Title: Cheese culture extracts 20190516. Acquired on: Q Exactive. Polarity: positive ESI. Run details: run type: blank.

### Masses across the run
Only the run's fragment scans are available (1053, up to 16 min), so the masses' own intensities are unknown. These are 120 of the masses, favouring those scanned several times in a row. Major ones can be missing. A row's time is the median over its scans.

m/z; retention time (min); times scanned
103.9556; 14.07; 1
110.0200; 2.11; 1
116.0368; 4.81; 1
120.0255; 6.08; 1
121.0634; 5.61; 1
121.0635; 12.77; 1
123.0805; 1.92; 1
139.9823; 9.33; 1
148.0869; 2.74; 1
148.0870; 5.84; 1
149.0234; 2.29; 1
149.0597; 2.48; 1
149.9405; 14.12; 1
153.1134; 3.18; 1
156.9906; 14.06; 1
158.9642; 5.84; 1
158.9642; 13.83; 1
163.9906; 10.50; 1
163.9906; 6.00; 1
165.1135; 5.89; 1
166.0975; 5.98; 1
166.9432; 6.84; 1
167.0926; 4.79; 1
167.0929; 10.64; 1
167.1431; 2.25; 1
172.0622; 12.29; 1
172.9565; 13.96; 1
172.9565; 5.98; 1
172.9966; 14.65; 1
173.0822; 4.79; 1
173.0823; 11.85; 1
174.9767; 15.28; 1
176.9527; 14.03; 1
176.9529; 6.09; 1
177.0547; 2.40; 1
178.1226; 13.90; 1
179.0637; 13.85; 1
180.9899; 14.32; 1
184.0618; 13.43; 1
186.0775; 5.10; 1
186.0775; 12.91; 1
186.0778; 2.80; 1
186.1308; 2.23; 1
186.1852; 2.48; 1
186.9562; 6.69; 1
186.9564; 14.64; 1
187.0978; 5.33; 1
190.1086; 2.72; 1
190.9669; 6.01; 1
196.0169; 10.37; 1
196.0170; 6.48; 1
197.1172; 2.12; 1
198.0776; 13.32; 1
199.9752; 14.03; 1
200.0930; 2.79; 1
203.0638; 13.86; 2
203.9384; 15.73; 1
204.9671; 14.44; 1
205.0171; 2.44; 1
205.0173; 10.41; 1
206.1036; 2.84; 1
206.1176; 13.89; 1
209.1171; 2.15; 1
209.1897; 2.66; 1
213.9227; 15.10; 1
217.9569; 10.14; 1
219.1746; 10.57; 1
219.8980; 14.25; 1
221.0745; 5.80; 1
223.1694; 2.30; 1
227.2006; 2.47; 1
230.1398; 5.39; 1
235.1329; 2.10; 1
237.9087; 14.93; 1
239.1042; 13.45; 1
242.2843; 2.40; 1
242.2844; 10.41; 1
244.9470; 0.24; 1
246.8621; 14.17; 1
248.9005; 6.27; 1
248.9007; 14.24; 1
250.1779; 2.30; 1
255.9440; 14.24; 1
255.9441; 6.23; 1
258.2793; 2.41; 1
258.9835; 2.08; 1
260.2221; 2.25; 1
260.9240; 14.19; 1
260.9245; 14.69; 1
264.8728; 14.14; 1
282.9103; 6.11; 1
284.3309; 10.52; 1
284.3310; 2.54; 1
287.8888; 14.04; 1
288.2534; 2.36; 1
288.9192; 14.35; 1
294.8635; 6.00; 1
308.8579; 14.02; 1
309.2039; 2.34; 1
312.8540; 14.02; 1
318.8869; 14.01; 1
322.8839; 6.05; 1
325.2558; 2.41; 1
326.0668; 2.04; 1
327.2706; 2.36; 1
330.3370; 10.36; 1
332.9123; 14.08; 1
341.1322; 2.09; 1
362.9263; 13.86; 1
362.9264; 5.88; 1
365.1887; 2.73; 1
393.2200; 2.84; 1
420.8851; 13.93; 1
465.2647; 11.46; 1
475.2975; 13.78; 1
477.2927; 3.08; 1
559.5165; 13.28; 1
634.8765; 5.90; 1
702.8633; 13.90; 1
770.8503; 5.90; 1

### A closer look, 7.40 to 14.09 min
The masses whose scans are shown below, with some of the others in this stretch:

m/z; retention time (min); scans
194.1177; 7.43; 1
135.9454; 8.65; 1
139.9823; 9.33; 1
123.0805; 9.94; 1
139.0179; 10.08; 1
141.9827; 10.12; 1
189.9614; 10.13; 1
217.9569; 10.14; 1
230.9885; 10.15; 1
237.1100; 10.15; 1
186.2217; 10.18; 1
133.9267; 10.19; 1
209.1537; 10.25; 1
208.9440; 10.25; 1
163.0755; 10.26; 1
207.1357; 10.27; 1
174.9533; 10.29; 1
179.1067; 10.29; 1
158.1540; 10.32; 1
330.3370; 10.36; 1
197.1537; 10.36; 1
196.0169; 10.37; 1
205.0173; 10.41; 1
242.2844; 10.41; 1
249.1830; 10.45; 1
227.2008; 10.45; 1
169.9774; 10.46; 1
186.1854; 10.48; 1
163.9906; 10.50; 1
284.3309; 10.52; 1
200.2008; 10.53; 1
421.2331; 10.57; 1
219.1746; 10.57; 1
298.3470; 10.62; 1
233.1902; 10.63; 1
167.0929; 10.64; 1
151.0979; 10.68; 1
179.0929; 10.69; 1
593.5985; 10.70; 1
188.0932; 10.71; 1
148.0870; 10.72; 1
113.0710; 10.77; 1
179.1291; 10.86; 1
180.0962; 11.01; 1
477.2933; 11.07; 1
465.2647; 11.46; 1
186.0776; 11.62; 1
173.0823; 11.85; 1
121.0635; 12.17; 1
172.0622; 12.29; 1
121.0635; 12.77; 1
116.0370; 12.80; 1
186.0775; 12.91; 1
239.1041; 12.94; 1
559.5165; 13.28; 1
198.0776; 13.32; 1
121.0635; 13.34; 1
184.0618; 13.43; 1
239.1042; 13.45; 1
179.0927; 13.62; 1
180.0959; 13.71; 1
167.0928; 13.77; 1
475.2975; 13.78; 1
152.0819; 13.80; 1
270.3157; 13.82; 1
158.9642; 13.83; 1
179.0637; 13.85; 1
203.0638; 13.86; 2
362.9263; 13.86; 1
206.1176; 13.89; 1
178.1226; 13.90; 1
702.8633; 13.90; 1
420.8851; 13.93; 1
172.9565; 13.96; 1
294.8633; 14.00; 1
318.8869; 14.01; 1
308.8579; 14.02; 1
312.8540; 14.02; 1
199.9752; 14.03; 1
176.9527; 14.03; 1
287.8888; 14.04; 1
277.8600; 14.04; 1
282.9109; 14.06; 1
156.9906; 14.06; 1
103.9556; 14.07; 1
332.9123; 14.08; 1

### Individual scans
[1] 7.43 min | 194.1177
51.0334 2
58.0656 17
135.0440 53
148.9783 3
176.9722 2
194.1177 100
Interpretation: Ion C11H16NO2+, likely [M+H]+ of C11H15NO2; structure open.
Peak assignments:
58.0656 C3H8N+ (C8H8O2 lost)
135.0440 C8H7O2+ (C3H9N lost)
194.1177 precursor
Candidates for C11H15NO2 [M+H]+, with the chance of each:
1,3-Benzodioxolylbutanamine, CCC(N)Cc1ccc2c(c1)OCO2 (0.24)
3-[[ethyl(methyl)amino]methyl]benzoic acid, CCN(C)Cc1cccc(C(=O)O)c1 (0.05)
CNC(C)Cc1cccc(C(=O)O)c1 (in silico) (0.03)
other (0.68)

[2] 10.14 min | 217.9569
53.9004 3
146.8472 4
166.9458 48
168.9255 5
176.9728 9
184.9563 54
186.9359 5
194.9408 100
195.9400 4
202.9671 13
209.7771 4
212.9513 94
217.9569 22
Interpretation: Reads as inorganic or metal-containing ion.

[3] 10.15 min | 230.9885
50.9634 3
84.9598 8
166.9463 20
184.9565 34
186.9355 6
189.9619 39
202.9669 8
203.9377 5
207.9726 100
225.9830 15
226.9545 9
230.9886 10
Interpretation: Reads as inorganic or metal-containing ion.

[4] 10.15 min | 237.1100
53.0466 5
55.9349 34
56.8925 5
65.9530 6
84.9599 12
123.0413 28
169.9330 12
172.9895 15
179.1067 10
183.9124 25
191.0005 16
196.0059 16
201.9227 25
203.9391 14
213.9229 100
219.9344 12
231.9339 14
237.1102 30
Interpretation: Reads as inorganic or metal-containing ion.

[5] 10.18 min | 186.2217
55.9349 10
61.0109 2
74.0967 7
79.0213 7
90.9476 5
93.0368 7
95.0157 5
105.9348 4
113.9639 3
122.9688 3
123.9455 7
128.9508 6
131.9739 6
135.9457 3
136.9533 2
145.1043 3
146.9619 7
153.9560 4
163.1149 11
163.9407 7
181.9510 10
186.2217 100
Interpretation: Tentative composition C12H28N+. The call may need more than this one scan.

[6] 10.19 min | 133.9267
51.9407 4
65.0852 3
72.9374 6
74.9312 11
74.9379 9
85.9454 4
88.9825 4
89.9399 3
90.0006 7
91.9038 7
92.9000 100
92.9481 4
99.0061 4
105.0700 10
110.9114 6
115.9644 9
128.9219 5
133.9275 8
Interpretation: Reads as inorganic or metal-containing ion.

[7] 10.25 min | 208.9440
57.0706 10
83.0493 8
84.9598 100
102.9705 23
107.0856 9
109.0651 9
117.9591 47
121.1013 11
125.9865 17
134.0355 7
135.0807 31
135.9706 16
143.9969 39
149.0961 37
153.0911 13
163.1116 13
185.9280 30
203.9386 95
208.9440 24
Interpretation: Reads as inorganic or metal-containing ion.

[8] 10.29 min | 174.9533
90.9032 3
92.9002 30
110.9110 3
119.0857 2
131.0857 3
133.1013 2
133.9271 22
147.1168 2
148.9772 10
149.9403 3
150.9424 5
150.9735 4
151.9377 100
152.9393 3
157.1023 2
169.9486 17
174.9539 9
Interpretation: Reads as inorganic or metal-containing ion.

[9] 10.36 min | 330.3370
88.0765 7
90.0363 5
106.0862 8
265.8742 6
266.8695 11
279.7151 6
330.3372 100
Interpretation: The ion is C20H44NO2+.

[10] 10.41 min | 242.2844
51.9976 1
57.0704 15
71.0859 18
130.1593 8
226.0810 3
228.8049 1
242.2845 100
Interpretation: The ion is C16H36N+.
Peak assignments:
57.0704 C4H9+ (C12H27N lost)
71.0859 C5H11+ (C11H25N lost)
130.1593 C8H20N+ (C8H16 lost)
242.2845 precursor

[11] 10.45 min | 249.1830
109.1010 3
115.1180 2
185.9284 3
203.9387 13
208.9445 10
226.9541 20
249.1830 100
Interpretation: The ion is C14H26NaO2+. Another ion of the same compound would help confirm this.

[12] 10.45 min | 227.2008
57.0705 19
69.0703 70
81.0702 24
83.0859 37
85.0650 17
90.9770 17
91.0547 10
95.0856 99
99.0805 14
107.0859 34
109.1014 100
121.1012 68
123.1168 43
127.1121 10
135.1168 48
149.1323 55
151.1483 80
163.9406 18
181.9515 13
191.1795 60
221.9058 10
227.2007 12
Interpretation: Ion C14H27O2+, likely [M+H]+ of C14H26O2; structure open.
Peak assignments:
57.0705 C4H9+ (C10H18O2 lost)
69.0703 C5H9+ (C9H18O2 lost)
81.0702 C6H9+ (C8H18O2 lost)
83.0859 C6H11+ (C8H16O2 lost)
85.0650 C5H9O+ (C9H18O lost)
91.0547 C7H7+
95.0856 C7H11+ (C7H16O2 lost)
99.0805 C6H11O+ (C8H16O lost)
107.0859 C8H11+
109.1014 C8H13+ (C6H14O2 lost)
121.1012 C9H13+
123.1168 C9H15+ (C5H12O2 lost)
127.1121 C8H15O+ (C6H12O lost)
149.1323 C11H17+
151.1483 C11H19+ (C3H8O2 lost)
191.1795 C14H23+ (2 H2O lost)
227.2007 precursor

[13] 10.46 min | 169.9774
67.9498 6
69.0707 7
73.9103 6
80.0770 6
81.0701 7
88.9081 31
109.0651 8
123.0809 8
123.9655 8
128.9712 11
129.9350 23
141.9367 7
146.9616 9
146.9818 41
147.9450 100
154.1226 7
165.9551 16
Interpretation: Reads as inorganic or metal-containing ion.

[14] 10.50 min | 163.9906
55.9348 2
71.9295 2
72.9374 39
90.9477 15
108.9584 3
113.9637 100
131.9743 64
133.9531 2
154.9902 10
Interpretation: Reads as inorganic or metal-containing ion.

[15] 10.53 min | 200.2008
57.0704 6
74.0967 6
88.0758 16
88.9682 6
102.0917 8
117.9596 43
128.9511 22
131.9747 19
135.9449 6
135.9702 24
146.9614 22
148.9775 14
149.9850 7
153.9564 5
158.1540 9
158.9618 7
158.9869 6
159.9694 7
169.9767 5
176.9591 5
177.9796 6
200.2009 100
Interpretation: The ion is C12H26NO+. Much of the strong signal is not assigned to this ion.

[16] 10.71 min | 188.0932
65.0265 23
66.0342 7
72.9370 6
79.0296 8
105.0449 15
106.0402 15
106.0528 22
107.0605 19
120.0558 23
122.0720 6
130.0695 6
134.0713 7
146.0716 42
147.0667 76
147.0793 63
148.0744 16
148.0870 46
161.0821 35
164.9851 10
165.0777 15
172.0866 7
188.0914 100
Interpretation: Mass differences fit HCN to 161.0821. Tentative formulas, best first: C9H10N5+ 0.88. Under C9H10N5+: peaks explained: 161.0821 C8H9N4+, 148.0870 C8H10N3+, 147.0667 C7H7N4+, 146.0716 C8H8N3+, 134.0713 C7H8N3+, 122.0720 C6H8N3+, 120.0558 C6H6N3+, 107.0605 C6H7N2+, 106.0402 C5H4N3+, 105.0449 C6H5N2+, 79.0296 C4H3N2+, 66.0342 C4H4N+.

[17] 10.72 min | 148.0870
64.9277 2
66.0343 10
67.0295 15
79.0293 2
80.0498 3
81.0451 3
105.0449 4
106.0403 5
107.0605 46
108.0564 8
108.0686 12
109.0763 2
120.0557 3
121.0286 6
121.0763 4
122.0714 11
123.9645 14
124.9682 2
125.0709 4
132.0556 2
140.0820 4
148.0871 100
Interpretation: The ion is C8H10N3+.
Peak assignments:
66.0343 C4H4N+ (C4H6N2 lost)
67.0295 C3H3N2+ (C5H7N lost)
80.0498 C5H6N+ (C3H4N2 lost)
81.0451 C4H5N2+ (C4H5N lost)
105.0449 C6H5N2+ (C2H5N lost)
106.0403 C5H4N3+ (C3H6 lost)
107.0605 C6H7N2+ (C2H3N lost)
108.0564 C5H6N3+ (C3H4 lost)
108.0686 C6H8N2+•
120.0557 C6H6N3+ (C2H4 lost)
121.0763 C7H9N2+ (HCN lost)
122.0714 C6H8N3+ (C2H2 lost)
132.0556 C7H6N3+ (CH4 lost)
148.0871 precursor

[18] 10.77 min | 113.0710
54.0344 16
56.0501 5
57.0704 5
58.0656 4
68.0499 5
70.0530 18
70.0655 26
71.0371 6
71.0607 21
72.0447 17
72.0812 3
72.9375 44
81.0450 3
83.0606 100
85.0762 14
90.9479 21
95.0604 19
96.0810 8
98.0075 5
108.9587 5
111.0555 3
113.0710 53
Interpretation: Ion C5H9N2O+, likely [M+H]+ of C5H8N2O; structure open.
Peak assignments:
54.0344 C3H4N+ (C2H5NO lost)
56.0501 C3H6N+ (C2H3NO lost)
57.0704 C4H9+ (CN2O lost)
58.0656 C3H8N+ (C2HNO lost)
68.0499 C4H6N+ (CH3NO lost)
70.0655 C4H8N+ (HNCO lost)
71.0607 C3H7N2+ (C2H2O lost)
72.0447 C3H6NO+ (C2H3N lost)
83.0606 C4H7N2+ (CH2O lost)
85.0762 C4H9N2+ (CO lost)
95.0604 C5H7N2+ (H2O lost)
113.0710 precursor

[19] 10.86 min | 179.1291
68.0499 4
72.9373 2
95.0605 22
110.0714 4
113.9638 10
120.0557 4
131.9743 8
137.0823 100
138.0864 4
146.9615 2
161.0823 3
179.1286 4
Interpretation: Ion C9H15N4+, likely [M+H]+ of C9H14N4; structure open.
Peak assignments:
68.0499 C4H6N+ (C5H9N3 lost)
95.0605 C5H7N2+ (C4H8N2 lost)
120.0557 C6H6N3+ (C3H9N lost)
137.0823 C6H9N4+ (C3H6 lost)
179.1286 precursor

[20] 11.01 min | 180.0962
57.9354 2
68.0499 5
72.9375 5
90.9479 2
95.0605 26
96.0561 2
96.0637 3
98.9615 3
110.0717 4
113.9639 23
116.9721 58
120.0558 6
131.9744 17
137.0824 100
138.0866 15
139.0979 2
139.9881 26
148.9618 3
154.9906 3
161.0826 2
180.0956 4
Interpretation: No annotation.

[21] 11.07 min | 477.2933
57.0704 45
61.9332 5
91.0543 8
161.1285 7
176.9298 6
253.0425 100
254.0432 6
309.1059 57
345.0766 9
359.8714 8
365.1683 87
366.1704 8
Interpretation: Tentative composition C28H43FO3P+.
Peak assignments:
57.0704 C4H9+
91.0543 C7H7+
309.1059 C16H19FO3P+ (C12H24 lost)
365.1683 C20H27FO3P+ (C8H16 lost)
Candidates for C28H42FO3P [M+H]+, with the chance of each:
CC(C)(C)c1ccc(OP(=O)(F)Oc2ccc(C(C)(C)C)cc2C(C)(C)C)c(C(C)(C)C)c1 (0.31)
other (0.69)

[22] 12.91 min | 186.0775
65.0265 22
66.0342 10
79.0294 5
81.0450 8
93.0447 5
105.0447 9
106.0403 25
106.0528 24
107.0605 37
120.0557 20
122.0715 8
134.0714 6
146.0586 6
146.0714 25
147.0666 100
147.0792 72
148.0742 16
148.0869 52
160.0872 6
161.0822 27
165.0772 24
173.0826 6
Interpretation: The ion is C9H8N5+. This scan alone may not settle the call.

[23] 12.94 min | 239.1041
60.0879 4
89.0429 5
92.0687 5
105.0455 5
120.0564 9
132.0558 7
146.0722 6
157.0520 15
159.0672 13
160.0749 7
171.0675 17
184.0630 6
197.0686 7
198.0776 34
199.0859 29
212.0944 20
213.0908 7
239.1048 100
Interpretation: Tentative composition C12H11N6+.
Peak assignments:
105.0455 C6H5N2+ (C6H6N4 lost)
120.0564 C6H6N3+ (C6H5N3 lost)
132.0558 C7H6N3+ (C5H5N3 lost)
146.0722 C8H8N3+ (C4H3N3 lost)
157.0520 C8H5N4+ (C4H6N2 lost)
159.0672 C8H7N4+ (C4H4N2 lost)
160.0749 C8H8N4+•
171.0675 C9H7N4+ (C3H4N2 lost)
198.0776 C10H8N5+ (C2H3N lost)
199.0859 C10H9N5+•
239.1048 precursor

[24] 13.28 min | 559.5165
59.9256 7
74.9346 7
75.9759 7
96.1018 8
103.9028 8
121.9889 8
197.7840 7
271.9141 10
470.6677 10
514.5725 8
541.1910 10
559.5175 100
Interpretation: Reads as inorganic or metal-containing ion.

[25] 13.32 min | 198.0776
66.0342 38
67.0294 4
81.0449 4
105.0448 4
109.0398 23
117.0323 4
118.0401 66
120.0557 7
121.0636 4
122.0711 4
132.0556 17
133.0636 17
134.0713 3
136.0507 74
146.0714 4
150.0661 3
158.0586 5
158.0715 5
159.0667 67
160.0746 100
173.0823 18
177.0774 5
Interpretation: Mass differences fit C5H8O4 to 66.0342. Fragments with one fitting formula: 120.0557 C6H6N3+, 118.0401 C6H4N3+, 66.0342 C4H4N+.

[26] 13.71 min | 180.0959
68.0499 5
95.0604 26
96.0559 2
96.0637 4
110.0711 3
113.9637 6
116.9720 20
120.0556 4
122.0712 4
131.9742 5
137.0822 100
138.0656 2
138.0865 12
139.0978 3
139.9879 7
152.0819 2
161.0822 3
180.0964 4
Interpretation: Ion C8H11N4O+, likely [M+H]+ of C8H10N4O; structure open. What was isolated is the M+1 isotope of that ion.

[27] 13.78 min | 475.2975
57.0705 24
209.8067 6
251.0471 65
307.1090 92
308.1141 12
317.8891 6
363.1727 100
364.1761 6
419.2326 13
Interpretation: Ion C28H44O4P+, likely [M+H]+ of C28H43O4P; structure open.
Peak assignments:
57.0705 C4H9+
251.0471 C12H12O4P+
307.1090 C16H20O4P+ (C12H24 lost)
363.1727 C20H28O4P+ (C8H16 lost)

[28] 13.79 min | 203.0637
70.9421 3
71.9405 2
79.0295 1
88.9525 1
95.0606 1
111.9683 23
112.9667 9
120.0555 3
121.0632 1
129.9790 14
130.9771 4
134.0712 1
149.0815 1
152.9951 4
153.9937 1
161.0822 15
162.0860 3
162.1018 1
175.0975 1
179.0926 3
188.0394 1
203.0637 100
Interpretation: No annotation.

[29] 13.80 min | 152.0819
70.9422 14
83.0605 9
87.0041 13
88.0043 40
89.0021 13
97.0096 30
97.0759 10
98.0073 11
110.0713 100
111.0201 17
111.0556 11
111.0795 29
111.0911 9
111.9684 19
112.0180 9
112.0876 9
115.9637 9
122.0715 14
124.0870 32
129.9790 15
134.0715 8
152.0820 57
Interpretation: Tentative composition C7H10N3O+.
Peak assignments:
83.0605 C4H7N2+ (C3H3NO lost)
97.0759 C5H9N2+ (C2HNO lost)
110.0713 C5H8N3+ (C2H2O lost)
111.0556 C5H7N2O+ (C2H3N lost)
122.0715 C6H8N3+ (CH2O lost)
124.0870 C6H10N3+ (CO lost)
134.0715 C7H8N3+ (H2O lost)
152.0820 precursor

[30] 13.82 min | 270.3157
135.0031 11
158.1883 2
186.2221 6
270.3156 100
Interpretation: The ion is C18H40N+.

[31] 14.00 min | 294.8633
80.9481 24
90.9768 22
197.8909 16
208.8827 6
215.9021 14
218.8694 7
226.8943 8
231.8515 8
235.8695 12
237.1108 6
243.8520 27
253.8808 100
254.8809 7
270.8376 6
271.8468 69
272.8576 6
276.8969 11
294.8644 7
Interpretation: Reads as inorganic or metal-containing ion.

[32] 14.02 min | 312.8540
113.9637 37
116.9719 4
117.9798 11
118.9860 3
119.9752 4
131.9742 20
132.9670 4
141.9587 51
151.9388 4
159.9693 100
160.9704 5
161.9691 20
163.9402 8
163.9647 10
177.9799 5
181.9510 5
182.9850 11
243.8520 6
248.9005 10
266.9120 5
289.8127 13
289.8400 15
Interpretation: Reads as inorganic or metal-containing ion.

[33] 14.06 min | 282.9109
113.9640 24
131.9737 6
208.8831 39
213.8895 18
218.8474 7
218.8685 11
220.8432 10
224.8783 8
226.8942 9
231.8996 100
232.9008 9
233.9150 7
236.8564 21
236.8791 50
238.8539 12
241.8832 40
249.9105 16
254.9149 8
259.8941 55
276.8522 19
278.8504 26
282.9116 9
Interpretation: Reads as inorganic or metal-containing ion.

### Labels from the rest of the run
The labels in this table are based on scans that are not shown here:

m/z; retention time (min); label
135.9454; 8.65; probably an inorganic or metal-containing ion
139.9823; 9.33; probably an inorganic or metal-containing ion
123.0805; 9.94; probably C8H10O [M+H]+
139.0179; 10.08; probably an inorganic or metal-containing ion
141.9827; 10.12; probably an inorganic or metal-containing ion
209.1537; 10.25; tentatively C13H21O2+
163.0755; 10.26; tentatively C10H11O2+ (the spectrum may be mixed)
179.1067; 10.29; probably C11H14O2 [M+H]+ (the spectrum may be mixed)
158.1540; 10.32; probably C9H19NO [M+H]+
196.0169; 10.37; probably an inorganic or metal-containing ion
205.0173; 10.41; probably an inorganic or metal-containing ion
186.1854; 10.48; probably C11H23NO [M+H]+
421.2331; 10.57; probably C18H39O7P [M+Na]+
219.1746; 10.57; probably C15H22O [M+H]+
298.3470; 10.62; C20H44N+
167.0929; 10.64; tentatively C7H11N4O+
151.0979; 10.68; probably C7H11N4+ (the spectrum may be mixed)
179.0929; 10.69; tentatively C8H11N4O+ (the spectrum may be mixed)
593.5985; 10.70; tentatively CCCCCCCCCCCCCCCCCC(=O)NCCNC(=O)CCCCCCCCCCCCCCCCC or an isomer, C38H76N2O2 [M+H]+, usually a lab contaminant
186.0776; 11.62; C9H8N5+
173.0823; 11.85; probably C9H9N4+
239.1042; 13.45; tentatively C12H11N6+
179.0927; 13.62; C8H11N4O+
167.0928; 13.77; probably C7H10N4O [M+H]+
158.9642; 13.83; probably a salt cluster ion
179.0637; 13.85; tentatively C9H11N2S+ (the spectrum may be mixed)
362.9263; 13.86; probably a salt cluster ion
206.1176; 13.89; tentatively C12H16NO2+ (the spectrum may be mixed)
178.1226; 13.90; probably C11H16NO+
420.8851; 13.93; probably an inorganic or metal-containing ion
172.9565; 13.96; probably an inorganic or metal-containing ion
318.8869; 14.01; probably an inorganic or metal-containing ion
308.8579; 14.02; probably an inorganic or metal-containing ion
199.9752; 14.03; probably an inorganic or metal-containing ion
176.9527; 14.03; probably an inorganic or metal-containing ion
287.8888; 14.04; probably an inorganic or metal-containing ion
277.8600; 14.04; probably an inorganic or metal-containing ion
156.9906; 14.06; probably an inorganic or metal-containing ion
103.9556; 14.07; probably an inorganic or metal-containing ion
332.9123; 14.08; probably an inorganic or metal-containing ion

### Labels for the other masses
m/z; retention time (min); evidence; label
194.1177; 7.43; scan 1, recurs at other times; probably C11H15NO2 [M+H]+ (perhaps background, or a peak's tail)
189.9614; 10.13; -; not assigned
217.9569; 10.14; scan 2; probably an inorganic or metal-containing ion
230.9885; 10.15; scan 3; probably an inorganic or metal-containing ion
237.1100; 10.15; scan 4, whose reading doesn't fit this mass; not assigned
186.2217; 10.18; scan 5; tentatively C12H28N+
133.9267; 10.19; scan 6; probably an inorganic or metal-containing ion
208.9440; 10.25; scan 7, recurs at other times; probably an inorganic or metal-containing ion (perhaps background, or a peak's tail)
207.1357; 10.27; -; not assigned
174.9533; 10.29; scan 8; probably an inorganic or metal-containing ion
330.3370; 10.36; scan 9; probably C20H44NO2+
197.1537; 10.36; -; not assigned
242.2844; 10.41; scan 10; C16H36N+
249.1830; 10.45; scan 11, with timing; probably [M+Na]+ of the molecule that gives 227.2008 (C14H26O2)
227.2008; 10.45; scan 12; probably C14H26O2 [M+H]+
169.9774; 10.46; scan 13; probably an inorganic or metal-containing ion
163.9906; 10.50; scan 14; probably an inorganic or metal-containing ion
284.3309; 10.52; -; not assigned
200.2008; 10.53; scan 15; probably C12H26NO+ (the spectrum may be mixed)
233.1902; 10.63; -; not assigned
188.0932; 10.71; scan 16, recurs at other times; not assigned (perhaps background, or a peak's tail)
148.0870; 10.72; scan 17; C8H10N3+
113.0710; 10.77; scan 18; probably C5H8N2O [M+H]+
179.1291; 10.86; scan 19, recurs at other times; probably C9H14N4 [M+H]+ (perhaps background, or a peak's tail)
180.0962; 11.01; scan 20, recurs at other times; not assigned (perhaps background, or a peak's tail)
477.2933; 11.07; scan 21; tentatively C28H43FO3P+
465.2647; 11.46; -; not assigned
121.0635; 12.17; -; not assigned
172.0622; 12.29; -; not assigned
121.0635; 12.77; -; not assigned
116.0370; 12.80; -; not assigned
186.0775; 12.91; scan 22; probably C9H8N5+
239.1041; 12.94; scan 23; tentatively C12H11N6+
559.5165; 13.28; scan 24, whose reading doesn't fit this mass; not assigned
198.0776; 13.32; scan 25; not assigned
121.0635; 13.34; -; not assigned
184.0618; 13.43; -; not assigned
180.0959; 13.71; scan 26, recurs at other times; perhaps an isotope peak of C8H11N4O+ (perhaps background, or a peak's tail)
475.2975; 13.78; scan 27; probably C28H43O4P [M+H]+
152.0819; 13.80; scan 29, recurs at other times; tentatively C7H10N3O+ (perhaps background, or a peak's tail)
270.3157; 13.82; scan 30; probably C18H40N+
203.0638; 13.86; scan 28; not assigned
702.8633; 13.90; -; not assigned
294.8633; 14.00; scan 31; probably an inorganic or metal-containing ion
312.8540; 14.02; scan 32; probably an inorganic or metal-containing ion
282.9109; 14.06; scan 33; probably an inorganic or metal-containing ion

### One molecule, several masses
- At 10.45 min, 2 masses probably come from one molecule, C14H26O2: 227.2008 [M+H]+ and 249.1830 [M+Na]+.